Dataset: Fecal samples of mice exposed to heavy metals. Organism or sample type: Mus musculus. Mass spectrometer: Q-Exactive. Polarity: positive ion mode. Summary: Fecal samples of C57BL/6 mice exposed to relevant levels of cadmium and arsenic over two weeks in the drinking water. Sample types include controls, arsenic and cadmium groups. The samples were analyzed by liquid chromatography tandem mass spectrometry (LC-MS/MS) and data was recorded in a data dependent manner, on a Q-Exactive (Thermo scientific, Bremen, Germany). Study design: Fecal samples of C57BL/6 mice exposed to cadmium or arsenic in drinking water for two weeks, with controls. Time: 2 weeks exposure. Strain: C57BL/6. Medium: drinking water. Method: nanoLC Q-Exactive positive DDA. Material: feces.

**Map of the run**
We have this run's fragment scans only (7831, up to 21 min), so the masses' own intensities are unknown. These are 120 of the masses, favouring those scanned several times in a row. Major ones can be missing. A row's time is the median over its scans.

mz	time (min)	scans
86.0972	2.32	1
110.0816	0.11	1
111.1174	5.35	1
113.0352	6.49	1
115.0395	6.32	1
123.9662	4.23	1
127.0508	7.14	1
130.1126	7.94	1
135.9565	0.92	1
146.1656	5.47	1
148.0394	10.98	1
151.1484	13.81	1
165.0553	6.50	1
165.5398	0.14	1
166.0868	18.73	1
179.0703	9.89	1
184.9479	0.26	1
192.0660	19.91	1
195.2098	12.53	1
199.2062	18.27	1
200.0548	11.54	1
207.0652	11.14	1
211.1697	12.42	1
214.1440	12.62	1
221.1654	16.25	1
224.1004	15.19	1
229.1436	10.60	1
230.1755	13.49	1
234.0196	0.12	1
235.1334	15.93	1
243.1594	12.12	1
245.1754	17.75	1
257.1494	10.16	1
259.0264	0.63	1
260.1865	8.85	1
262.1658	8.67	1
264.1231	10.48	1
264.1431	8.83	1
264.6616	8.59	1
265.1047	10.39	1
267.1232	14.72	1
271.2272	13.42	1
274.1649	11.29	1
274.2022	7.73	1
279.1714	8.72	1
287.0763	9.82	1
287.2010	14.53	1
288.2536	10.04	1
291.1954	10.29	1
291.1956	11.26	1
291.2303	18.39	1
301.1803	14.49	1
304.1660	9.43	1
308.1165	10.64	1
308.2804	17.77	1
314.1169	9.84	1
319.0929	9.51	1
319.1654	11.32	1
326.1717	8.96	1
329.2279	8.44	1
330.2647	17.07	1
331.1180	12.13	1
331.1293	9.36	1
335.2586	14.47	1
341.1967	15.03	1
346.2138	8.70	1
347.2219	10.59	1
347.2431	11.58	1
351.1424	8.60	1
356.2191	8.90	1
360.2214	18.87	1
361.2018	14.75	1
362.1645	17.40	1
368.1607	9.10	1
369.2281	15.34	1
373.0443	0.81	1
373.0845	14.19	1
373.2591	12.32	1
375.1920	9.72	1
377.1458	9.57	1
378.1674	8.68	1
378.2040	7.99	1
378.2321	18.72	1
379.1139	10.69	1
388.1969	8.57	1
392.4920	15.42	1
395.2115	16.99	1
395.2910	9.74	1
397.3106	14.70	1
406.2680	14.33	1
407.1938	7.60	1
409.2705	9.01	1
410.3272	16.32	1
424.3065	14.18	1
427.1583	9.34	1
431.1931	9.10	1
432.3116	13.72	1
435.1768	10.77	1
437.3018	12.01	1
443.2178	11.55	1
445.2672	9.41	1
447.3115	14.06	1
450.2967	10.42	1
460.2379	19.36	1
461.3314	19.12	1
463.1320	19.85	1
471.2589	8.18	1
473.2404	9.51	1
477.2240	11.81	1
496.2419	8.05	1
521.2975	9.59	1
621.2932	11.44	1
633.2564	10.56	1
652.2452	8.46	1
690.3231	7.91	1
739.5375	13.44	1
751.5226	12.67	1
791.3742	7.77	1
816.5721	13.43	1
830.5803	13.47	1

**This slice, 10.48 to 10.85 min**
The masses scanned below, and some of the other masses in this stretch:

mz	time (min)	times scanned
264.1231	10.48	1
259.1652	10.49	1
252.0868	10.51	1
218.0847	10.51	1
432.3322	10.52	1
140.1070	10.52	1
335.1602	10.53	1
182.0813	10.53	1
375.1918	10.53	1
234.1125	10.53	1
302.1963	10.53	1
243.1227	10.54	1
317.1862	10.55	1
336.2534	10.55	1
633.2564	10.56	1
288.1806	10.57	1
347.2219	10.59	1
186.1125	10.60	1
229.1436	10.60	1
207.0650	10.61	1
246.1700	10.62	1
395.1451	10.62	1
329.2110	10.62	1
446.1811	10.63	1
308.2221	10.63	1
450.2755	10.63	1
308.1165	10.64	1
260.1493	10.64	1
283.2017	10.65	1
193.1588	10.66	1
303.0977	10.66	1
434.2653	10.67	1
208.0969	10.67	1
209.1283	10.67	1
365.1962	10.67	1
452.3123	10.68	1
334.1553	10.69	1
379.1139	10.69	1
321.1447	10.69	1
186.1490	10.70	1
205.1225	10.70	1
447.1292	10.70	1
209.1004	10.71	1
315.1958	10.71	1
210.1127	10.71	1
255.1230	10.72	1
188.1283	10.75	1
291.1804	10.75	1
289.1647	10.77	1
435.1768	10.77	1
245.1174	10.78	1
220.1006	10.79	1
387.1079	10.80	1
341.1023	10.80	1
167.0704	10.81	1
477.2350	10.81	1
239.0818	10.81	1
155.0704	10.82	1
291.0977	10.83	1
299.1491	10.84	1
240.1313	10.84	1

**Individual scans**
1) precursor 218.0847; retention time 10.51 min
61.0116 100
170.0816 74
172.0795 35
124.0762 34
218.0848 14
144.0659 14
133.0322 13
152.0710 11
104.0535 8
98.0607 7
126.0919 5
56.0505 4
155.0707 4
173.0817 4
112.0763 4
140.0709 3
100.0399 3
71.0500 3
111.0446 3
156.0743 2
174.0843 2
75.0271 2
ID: Ion C9H16NO3S+, likely [M+H]+ of C9H15NO3S; structure open.
Fragment ions: 218.0848: C9H16NO3S+ precursor; 172.0795: C8H14NOS+ loss of CH2O2; 170.0816: C8H12NO3+ loss of CH4S; 155.0707: C8H11O3+ loss of CH5NS; 152.0710: C8H10NO2+; 144.0659: C6H10NO3+ loss of C3H6S; 133.0322: C5H9O2S+ loss of C4H7NO; 126.0919: C7H12NO+ loss of C2H4O2S; 124.0762: C7H10NO+ loss of C2H6O2S; 104.0535: C4H10NS+; 98.0607: C5H8NO+; 61.0116: C2H5S+; 56.0505: C3H6N+

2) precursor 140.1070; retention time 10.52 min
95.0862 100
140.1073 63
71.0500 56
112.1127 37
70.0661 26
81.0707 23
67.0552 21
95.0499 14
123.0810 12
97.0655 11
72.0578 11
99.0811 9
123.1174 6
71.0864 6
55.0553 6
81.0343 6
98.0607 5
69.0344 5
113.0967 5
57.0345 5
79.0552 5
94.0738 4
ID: Composition C8H14NO+; not identified further.
Fragment ions: 140.1073: C8H14NO+ precursor; 123.0810: C8H11O+ loss of NH3; 113.0967: C7H13O+ loss of HCN; 112.1127: C7H14N+ loss of CO; 99.0811: C6H11O+ loss of C2H3N; 98.0607: C5H8NO+ loss of C3H6; 97.0655: C6H9O+ loss of C2H5N; 95.0862: C7H11+ loss of CH3NO; 95.0499: C6H7O+ loss of C2H7N; 81.0707: C6H9+ loss of C2H5NO; 81.0343: C5H5O+ loss of C3H9N; 79.0552: C6H7+ loss of C2H7NO; 71.0864: C5H11+ loss of C3H3NO; 71.0500: C4H7O+ loss of C4H7N; 70.0661: C4H8N+ loss of C4H6O; 69.0344: C4H5O+ loss of C4H9N; 67.0552: C5H7+ loss of C3H7NO; 57.0345: C3H5O+ loss of C5H9N; 55.0553: C4H7+ loss of C4H7NO

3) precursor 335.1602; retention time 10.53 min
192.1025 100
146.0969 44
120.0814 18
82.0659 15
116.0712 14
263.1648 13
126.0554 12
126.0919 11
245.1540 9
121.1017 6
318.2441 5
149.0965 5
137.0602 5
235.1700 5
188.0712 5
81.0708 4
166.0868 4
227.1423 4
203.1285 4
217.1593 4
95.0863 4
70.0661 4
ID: Ion C17H23N2O5+, likely [M+H]+ of C17H22N2O5; structure open. Class: Carboxylic acids and derivatives.
Chance of each structure for C17H22N2O5 [M+H]+: CC(NC(Cc1ccccc1)C(=O)O)C(=O)N1CCCC1C(=O)O (in silico) (0.12); not listed (0.88)
Fragment ions: 263.1648: C16H23O3+ loss of CN2O2; 245.1540: C16H21O2+ loss of CH2N2O3; 235.1700: C15H23O2+ loss of C2N2O3; 192.1025: C11H14NO2+; 188.0712: C11H10NO2+; 166.0868: C9H12NO2+; 149.0965: C10H13O+; 146.0969: C10H12N+; 137.0602: C8H9O2+; 126.0919: C7H12NO+; 126.0554: C6H8NO2+; 121.1017: C9H13+; 120.0814: C8H10N+; 116.0712: C5H10NO2+; 82.0659: C5H8N+; 81.0708: C6H9+

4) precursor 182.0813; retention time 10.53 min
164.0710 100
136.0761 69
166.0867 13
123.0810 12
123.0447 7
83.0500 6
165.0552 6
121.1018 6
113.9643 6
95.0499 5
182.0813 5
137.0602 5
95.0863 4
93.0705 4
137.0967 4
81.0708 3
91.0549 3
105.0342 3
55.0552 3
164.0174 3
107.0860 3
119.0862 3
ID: Composition C9H12NO3+; not identified further.
Fragment ions: 182.0813: C9H12NO3+ precursor; 165.0552: C9H9O3+ loss of NH3; 164.0710: C9H10NO2+ loss of H2O; 137.0602: C8H9O2+ loss of CH3NO; 136.0761: C8H10NO+ loss of CH2O2; 123.0810: C8H11O+ loss of CHNO2; 123.0447: C7H7O2+ loss of C2H5NO; 95.0863: C7H11+ loss of C2HNO3; 95.0499: C6H7O+ loss of C3H5NO2; 93.0705: C7H9+ loss of C2H3NO3; 83.0500: C5H7O+ loss of C4H5NO2

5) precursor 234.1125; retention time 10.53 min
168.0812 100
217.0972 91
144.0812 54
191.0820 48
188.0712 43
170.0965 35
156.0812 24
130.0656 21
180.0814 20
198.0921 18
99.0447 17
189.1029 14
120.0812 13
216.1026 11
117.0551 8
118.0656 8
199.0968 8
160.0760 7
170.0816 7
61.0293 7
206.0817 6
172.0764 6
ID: Ion C13H16NO3+, likely [M+H]+ of C13H15NO3; structure open.
Fragment ions: 216.1026: C13H14NO2+ loss of H2O; 206.0817: C11H12NO3+ loss of C2H4; 198.0921: C13H12NO+ loss of 2 H2O; 188.0712: C11H10NO2+ loss of C2H6O; 180.0814: C13H10N+ loss of 3 H2O; 172.0764: C11H10NO+ loss of C2H6O2; 170.0965: C12H12N+ loss of CH2O2 + H2O; 170.0816: C8H12NO3+ loss of C5H4; 168.0812: C12H10N+; 160.0760: C10H10NO+ loss of C3H6O2; 156.0812: C11H10N+ loss of C2H6O3; 144.0812: C10H10N+ loss of C3H6O3; 130.0656: C9H8N+; 120.0812: C8H10N+; 118.0656: C8H8N+; 117.0551: C5H9O3+; 99.0447: C5H7O2+; 61.0293: C2H5O2+

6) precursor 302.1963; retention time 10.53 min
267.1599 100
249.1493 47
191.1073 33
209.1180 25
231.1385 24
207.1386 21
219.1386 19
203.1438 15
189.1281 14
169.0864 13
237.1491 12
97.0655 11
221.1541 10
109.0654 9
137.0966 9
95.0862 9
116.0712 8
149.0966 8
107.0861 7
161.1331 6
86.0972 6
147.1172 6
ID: Composition C15H28NO5+; not identified further.
Fragment ions: 267.1599: C15H23O4+ loss of H2O + NH3; 249.1493: C15H21O3+ loss of 2 H2O + NH3; 237.1491: C14H21O3+; 231.1385: C15H19O2+; 221.1541: C14H21O2+; 219.1386: C14H19O2+; 209.1180: C12H17O3+; 207.1386: C13H19O2+; 203.1438: C14H19O+; 191.1073: C12H15O2+; 189.1281: C13H17O+; 169.0864: C9H13O3+; 161.1331: C12H17+; 149.0966: C10H13O+; 147.1172: C11H15+; 137.0966: C9H13O+; 109.0654: C7H9O+; 107.0861: C8H11+; 97.0655: C6H9O+; 95.0862: C7H11+

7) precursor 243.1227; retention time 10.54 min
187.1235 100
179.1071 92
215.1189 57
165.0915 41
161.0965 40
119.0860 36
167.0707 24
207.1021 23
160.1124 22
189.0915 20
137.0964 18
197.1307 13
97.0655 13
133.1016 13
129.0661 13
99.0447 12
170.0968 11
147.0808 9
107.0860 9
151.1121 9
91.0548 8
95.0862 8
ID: Ion C12H19O5+, likely [M+H]+ of C12H18O5; structure open.
Fragment ions: 207.1021: C12H15O3+ loss of 2 H2O; 189.0915: C12H13O2+ loss of 3 H2O; 179.1071: C11H15O2+ loss of CH2O2 + H2O; 167.0707: C9H11O3+ loss of C3H8O2; 165.0915: C10H13O2+ loss of C2H6O3; 161.0965: C11H13O+; 151.1121: C10H15O+ loss of C2H4O4; 147.0808: C10H11O+; 137.0964: C9H13O+; 133.1016: C10H13+; 119.0860: C9H11+; 107.0860: C8H11+; 99.0447: C5H7O2+; 97.0655: C6H9O+; 95.0862: C7H11+; 91.0548: C7H7+

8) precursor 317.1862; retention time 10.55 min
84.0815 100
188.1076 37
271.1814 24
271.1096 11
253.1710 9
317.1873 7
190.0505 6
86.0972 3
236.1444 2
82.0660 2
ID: Level 4: C18H24N2O3 | [M+H]+.
Fragment ions: 317.1873: C18H25N2O3+ precursor; 271.1814: C17H23N2O+ loss of CH2O2; 253.1710: C17H21N2+ loss of CH2O2 + H2O; 190.0505: C10H8NO3+; 188.1076: C12H14NO+; 84.0815: C5H10N+

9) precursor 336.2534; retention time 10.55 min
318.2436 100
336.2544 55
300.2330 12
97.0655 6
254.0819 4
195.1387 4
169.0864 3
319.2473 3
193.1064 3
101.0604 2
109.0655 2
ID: Ion C20H34NO3+, likely [M+H]+ of C20H33NO3; structure open.
Fragment ions: 336.2544: C20H34NO3+ precursor; 318.2436: C20H32NO2+ loss of H2O; 300.2330: C20H30NO+ loss of 2 H2O; 97.0655: C6H9O+

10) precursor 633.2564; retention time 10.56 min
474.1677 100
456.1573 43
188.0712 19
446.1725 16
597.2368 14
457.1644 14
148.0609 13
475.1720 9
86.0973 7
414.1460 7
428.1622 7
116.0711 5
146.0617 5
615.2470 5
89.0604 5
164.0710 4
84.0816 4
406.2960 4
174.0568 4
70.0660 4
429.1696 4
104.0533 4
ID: Ion C33H37N4O9+, likely [M+H]+ of C33H36N4O9; structure open.
Fragment ions: 615.2470: C33H35N4O8+ loss of H2O; 597.2368: C33H33N4O7+ loss of 2 H2O; 474.1677: C26H24N3O6+; 456.1573: C26H22N3O5+; 446.1725: C25H24N3O5+; 428.1622: C25H22N3O4+; 414.1460: C24H20N3O4+; 188.0712: C11H10NO2+; 174.0568: C10H8NO2+; 164.0710: C9H10NO2+; 148.0609: C5H10NO4+; 146.0617: C9H8NO+; 116.0711: C5H10NO2+; 86.0973: C5H12N+; 84.0816: C5H10N+

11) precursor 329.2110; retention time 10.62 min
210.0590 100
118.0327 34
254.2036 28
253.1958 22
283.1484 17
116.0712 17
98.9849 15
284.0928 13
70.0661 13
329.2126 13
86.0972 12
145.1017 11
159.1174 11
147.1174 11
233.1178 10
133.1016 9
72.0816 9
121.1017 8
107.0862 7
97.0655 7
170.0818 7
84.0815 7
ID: By mass alone: 159.1174 C12H15+, 147.1174 C11H15+, 145.1017 C11H13+, 133.1016 C10H13+, 121.1017 C9H13+, 116.0712 C5H10NO2+, 107.0862 C8H11+, 97.0655 C6H9O+, 86.0972 C5H12N+, 84.0815 C5H10N+, 72.0816 C4H10N+, 70.0661 C4H8N+. No confident formula. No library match.

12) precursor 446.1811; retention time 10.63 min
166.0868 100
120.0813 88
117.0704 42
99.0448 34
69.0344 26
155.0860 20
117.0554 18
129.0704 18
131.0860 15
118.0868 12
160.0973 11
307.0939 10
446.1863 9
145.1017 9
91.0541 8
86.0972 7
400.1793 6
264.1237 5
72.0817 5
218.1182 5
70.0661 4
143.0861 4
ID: Best ion formula, uncertain: C23H28NO8+.
Fragment ions: 446.1863: C23H28NO8+ precursor; 400.1793: C22H26NO6+ loss of CH2O2; 264.1237: C14H18NO4+; 218.1182: C13H16NO2+; 166.0868: C9H12NO2+; 160.0973: C7H14NO3+; 155.0860: C12H11+; 145.1017: C11H13+; 143.0861: C11H11+; 131.0860: C10H11+; 129.0704: C10H9+; 120.0813: C8H10N+; 118.0868: C5H12NO2+; 117.0704: C9H9+; 117.0554: C5H9O3+; 99.0448: C5H7O2+; 91.0541: C7H7+; 86.0972: C5H12N+; 72.0817: C4H10N+; 70.0661: C4H8N+; 69.0344: C4H5O+

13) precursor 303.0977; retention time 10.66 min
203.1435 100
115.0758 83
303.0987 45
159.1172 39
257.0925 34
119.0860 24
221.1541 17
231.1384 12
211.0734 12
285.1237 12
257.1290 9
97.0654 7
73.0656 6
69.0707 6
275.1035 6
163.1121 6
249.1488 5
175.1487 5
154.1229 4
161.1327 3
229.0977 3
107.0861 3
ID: Composition C15H15N2O5+; not identified further. This ion alone may not settle the call.

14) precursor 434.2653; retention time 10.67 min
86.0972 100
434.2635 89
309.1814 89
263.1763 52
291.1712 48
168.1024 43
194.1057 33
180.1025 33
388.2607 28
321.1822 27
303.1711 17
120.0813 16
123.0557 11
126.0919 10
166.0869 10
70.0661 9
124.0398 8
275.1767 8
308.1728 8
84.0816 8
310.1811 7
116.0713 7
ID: Neutral losses: CH2O2 to 388.2607. Candidate ion formulas, none certain: C23H36N3O5+ 0.86. The first would be C23H35N3O5 as [M+H]+. Assuming C23H36N3O5+: assigned product ions: 388.2607 C22H34N3O3+, 321.1822 C17H25N2O4+, 310.1811 C20H24NO2+, 309.1814 C16H25N2O4+, 303.1711 C17H23N2O3+, 291.1712 C16H23N2O3+, 275.1767 C16H23N2O2+, 263.1763 C15H23N2O2+, 180.1025 C10H14NO2+, 168.1024 C9H14NO2+, 166.0869 C9H12NO2+, 126.0919 C7H12NO+, 124.0398 C6H6NO2+, 123.0557 C6H7N2O+, 120.0813 C8H10N+, 116.0713 C5H10NO2+, 86.0972 C5H12N+, 84.0816 C5H10N+, 70.0661 C4H8N+. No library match.

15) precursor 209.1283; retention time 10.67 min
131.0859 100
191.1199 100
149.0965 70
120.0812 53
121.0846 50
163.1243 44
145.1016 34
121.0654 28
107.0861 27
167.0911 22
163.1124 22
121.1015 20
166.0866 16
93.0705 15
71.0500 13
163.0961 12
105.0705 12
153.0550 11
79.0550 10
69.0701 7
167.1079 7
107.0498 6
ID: Neutral losses: CH2O2 to 163.1243. Candidate ion formulas, none certain: C11H17N2O2+ 0.92. The first would be C11H16N2O2 as [M+H]+. Assuming C11H17N2O2+: peaks explained: 191.1199 C11H15N2O+, 167.1079 C10H15O2+, 166.0866 C9H12NO2+, 163.1243 C10H15N2+, 149.0965 C10H13O+, 131.0859 C10H11+, 121.1015 C9H13+, 121.0654 C8H9O+, 120.0812 C8H10N+, 107.0861 C8H11+, 107.0498 C7H7O+, 105.0705 C8H9+, 93.0705 C7H9+, 79.0550 C6H7+, 71.0500 C4H7O+, 69.0701 C5H9+. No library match.

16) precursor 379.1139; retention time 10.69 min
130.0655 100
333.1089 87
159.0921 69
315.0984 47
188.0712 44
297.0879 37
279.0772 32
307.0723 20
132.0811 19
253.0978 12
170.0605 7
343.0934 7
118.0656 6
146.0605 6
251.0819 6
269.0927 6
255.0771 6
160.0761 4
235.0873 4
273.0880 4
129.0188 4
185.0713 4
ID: Ion C17H19N2O8+, likely [M+H]+ of C17H18N2O8; structure open. Class: Carboxylic acids and derivatives.
Chance of each structure for C17H18N2O8 [M+H]+: NC(Cc1c[nH]c2ccccc12)C(=O)OC(=O)CC(O)(CC(=O)O)C(=O)O (0.07); O=C(O)CC(O)(CC(=O)O)C(=O)NC(Cc1c[nH]c2ccccc12)C(=O)O (in silico) (0.06); O=C(O)CC(O)(CC(=O)NC(Cc1c[nH]c2ccccc12)C(=O)O)C(=O)O (in silico) (0.04); not listed (0.83)
Fragment ions: 343.0934: C17H15N2O6+ loss of 2 H2O; 333.1089: C16H17N2O6+ loss of CH2O2; 315.0984: C16H15N2O5+ loss of CH2O2 + H2O; 307.0723: C17H11N2O4+; 297.0879: C16H13N2O4+; 279.0772: C16H11N2O3+; 269.0927: C15H13N2O3+; 255.0771: C14H11N2O3+; 253.0978: C15H13N2O2+; 251.0819: C15H11N2O2+; 188.0712: C11H10NO2+; 170.0605: C11H8NO+; 160.0761: C10H10NO+; 159.0921: C10H11N2+; 146.0605: C9H8NO+; 132.0811: C9H10N+; 130.0655: C9H8N+; 118.0656: C8H8N+

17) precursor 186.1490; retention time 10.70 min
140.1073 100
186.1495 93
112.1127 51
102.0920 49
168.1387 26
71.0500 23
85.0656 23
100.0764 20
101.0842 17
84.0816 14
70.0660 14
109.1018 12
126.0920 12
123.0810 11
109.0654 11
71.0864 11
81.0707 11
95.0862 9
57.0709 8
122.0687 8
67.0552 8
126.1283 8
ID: Composition C10H20NO2+; not identified further.
Fragment ions: 186.1495: C10H20NO2+ precursor; 168.1387: C10H18NO+ loss of H2O; 123.0810: C8H11O+; 109.1018: C8H13+ loss of C2H7NO2; 109.0654: C7H9O+; 95.0862: C7H11+ loss of C3H9NO2; 85.0656: C5H9O+; 81.0707: C6H9+; 71.0864: C5H11+; 71.0500: C4H7O+; 67.0552: C5H7+; 57.0709: C4H9+

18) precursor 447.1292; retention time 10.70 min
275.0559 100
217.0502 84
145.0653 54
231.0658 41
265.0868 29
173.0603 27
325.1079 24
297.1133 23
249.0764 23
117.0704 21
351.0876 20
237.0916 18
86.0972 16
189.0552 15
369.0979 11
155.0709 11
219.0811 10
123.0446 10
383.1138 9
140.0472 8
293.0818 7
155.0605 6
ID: Ion C22H23O10+; neutral C22H22O10, RDBE 12; structure open.
Fragment ions: 383.1138: C21H19O7+ loss of CH2O2 + H2O; 369.0979: C20H17O7+ loss of C2H6O3; 351.0876: C20H15O6+; 325.1079: C19H17O5+; 297.1133: C18H17O4+; 293.0818: C18H13O4+; 275.0559: C14H11O6+; 265.0868: C17H13O3+; 249.0764: C13H13O5+; 237.0916: C16H13O2+; 231.0658: C13H11O4+; 219.0811: C16H11O+; 217.0502: C12H9O4+; 189.0552: C11H9O3+; 173.0603: C11H9O2+; 155.0709: C8H11O3+; 145.0653: C10H9O+; 123.0446: C7H7O2+; 117.0704: C9H9+

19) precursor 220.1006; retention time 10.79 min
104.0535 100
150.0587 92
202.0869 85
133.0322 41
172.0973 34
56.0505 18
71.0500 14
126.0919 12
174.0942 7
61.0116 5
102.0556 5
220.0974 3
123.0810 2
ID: Ion C9H18NO3S+, likely [M+H]+ of C9H17NO3S; structure open. Class: Carboxylic acids and derivatives.
Chance of each structure for C9H17NO3S [M+H]+: Met-C4:0, CCCC(=O)NC(CCSC)C(=O)O (0.19); not listed (0.81)
Fragment ions: 172.0973: C8H14NO3+ loss of CH4S; 150.0587: C5H12NO2S+ loss of C4H6O; 133.0322: C5H9O2S+ loss of C4H9NO; 126.0919: C7H12NO+ loss of C2H6O2S; 104.0535: C4H10NS+; 102.0556: C4H8NO2+; 71.0500: C4H7O+; 61.0116: C2H5S+; 56.0505: C3H6N+

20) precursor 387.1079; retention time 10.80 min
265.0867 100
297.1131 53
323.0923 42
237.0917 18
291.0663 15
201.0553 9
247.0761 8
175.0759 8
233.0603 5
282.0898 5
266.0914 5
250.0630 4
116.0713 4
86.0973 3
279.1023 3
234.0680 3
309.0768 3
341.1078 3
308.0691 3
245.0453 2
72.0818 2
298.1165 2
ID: Ion C20H19O8+, likely [M+H]+ of C20H18O8; structure open.
Chance of each structure for C20H18O8 [M+H]+: COc1cc(C=C2C(=O)OC(c3ccc(O)c(OC)c3)C2C(=O)O)ccc1O (0.08); COc1cc(C=C(C(=O)O)C(=Cc2ccc(O)c(OC)c2)C(=O)O)ccc1O (0.06); DCA-CC, COc1cc(C2Oc3c(OC)cc(C=CC(=O)O)cc3C2C(=O)O)ccc1O (0.05); COc1cc(C=C(C(=O)O)c2c(C=CC(=O)O)ccc(OC)c2O)ccc1O (0.03); not listed (0.78)
Fragment ions: 323.0923: C19H15O5+ loss of CH2O2 + H2O; 297.1131: C18H17O4+ loss of C2H2O4; 291.0663: C18H11O4+; 265.0867: C17H13O3+; 247.0761: C17H11O2+; 237.0917: C16H13O2+; 233.0603: C16H9O2+; 201.0553: C12H9O3+; 175.0759: C11H11O2+

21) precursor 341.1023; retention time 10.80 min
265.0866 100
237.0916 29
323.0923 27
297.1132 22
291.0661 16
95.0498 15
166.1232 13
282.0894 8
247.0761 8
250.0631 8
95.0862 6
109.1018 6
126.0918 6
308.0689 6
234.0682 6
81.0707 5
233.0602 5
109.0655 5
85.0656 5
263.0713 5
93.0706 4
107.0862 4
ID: Ion C19H17O6+, likely [M+H]+ of C19H16O6; structure open.
Fragment ions: 323.0923: C19H15O5+ loss of H2O; 297.1132: C18H17O4+ loss of CO2; 291.0661: C18H11O4+; 265.0866: C17H13O3+ loss of C2H4O3; 263.0713: C17H11O3+ loss of C2H6O3; 247.0761: C17H11O2+ loss of C2H6O4; 237.0916: C16H13O2+; 233.0602: C16H9O2+; 109.0655: C7H9O+; 107.0862: C8H11+; 95.0862: C7H11+; 95.0498: C6H7O+; 93.0706: C7H9+; 85.0656: C5H9O+; 81.0707: C6H9+

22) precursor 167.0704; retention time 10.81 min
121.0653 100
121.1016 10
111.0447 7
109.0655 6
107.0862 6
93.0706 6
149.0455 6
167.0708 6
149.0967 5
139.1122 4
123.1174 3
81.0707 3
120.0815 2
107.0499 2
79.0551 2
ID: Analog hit: 3,4-dihydroxyphenylglycol | OCC(O)c1ccc(O)c(O)c1 | [M+H-H2O]+ | delta +14.0157 | +CH2. That gives C9H11O3+. The formula is firmer than the structure.
Fragment ions: 167.0708: C9H11O3+ precursor; 121.0653: C8H9O+ loss of CH2O2; 111.0447: C6H7O2+ loss of C3H4O; 109.0655: C7H9O+ loss of C2H2O2; 107.0499: C7H7O+ loss of C2H4O2; 93.0706: C7H9+ loss of C2H2O3; 81.0707: C6H9+ loss of C3H2O3; 79.0551: C6H7+ loss of C3H4O3

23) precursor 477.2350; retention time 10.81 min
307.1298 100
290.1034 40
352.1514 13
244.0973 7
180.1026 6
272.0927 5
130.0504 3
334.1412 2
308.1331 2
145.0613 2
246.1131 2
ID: Candidate ion formulas, none certain: C23H33N4O7+ 0.14. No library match.

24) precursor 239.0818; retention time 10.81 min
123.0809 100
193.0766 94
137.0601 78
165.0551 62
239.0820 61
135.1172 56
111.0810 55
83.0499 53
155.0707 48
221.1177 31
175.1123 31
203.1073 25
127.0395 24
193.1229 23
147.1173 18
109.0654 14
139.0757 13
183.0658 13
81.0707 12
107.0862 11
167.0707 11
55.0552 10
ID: Best ion formula, uncertain: C14H11N2O2+. A better scan would help confirm this.

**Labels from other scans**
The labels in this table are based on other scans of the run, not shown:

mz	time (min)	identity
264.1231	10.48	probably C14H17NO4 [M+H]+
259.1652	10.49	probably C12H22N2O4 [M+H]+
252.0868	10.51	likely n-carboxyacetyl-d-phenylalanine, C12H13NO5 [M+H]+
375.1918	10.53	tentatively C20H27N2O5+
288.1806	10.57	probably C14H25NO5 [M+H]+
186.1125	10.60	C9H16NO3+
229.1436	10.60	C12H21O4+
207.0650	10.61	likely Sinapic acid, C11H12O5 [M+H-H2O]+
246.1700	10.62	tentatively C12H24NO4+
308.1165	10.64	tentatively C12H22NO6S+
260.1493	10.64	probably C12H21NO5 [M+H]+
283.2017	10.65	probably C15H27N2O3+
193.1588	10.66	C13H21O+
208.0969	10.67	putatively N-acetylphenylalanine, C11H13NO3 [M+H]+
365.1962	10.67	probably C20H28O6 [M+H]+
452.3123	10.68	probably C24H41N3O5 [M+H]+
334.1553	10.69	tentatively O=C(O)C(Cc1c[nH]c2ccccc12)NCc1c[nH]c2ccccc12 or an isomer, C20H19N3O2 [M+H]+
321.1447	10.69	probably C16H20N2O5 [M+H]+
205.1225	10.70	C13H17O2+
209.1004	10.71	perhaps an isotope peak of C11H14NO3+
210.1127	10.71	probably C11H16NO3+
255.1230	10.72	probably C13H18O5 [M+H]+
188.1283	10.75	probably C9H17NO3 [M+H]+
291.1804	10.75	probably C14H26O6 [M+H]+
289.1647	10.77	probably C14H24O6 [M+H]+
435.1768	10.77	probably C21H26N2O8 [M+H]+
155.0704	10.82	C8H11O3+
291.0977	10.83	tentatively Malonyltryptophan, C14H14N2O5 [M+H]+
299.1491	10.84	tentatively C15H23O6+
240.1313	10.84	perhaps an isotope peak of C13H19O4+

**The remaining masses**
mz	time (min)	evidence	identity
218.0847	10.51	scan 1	probably C9H15NO3S [M+H]+
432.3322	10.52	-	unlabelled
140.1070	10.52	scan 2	C8H14NO+
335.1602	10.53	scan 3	probably C17H22N2O5 [M+H]+
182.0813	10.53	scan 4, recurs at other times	C9H12NO3+ (perhaps background, or a peak's tail)
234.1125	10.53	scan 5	probably C13H15NO3 [M+H]+
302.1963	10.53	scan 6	C15H28NO5+
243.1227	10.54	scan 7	probably C12H18O5 [M+H]+
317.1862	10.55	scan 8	probably C18H24N2O3 [M+H]+
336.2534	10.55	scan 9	probably C20H33NO3 [M+H]+
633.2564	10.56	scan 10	probably C33H36N4O9 [M+H]+
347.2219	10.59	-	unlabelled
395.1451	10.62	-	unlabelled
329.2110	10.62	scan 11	unlabelled
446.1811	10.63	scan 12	tentatively C23H28NO8+
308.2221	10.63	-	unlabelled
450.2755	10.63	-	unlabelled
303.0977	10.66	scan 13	probably C15H15N2O5+
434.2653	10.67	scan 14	unlabelled
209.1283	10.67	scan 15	unlabelled
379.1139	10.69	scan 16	probably C17H18N2O8 [M+H]+
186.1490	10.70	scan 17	C10H20NO2+
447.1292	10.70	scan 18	C22H23O10+
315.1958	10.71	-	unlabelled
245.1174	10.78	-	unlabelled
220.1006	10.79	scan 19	probably C9H17NO3S [M+H]+
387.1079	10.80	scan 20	probably C20H18O8 [M+H]+
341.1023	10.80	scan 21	probably C19H16O6 [M+H]+
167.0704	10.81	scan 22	C9H11O3+
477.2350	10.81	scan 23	unlabelled
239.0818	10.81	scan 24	tentatively C14H11N2O2+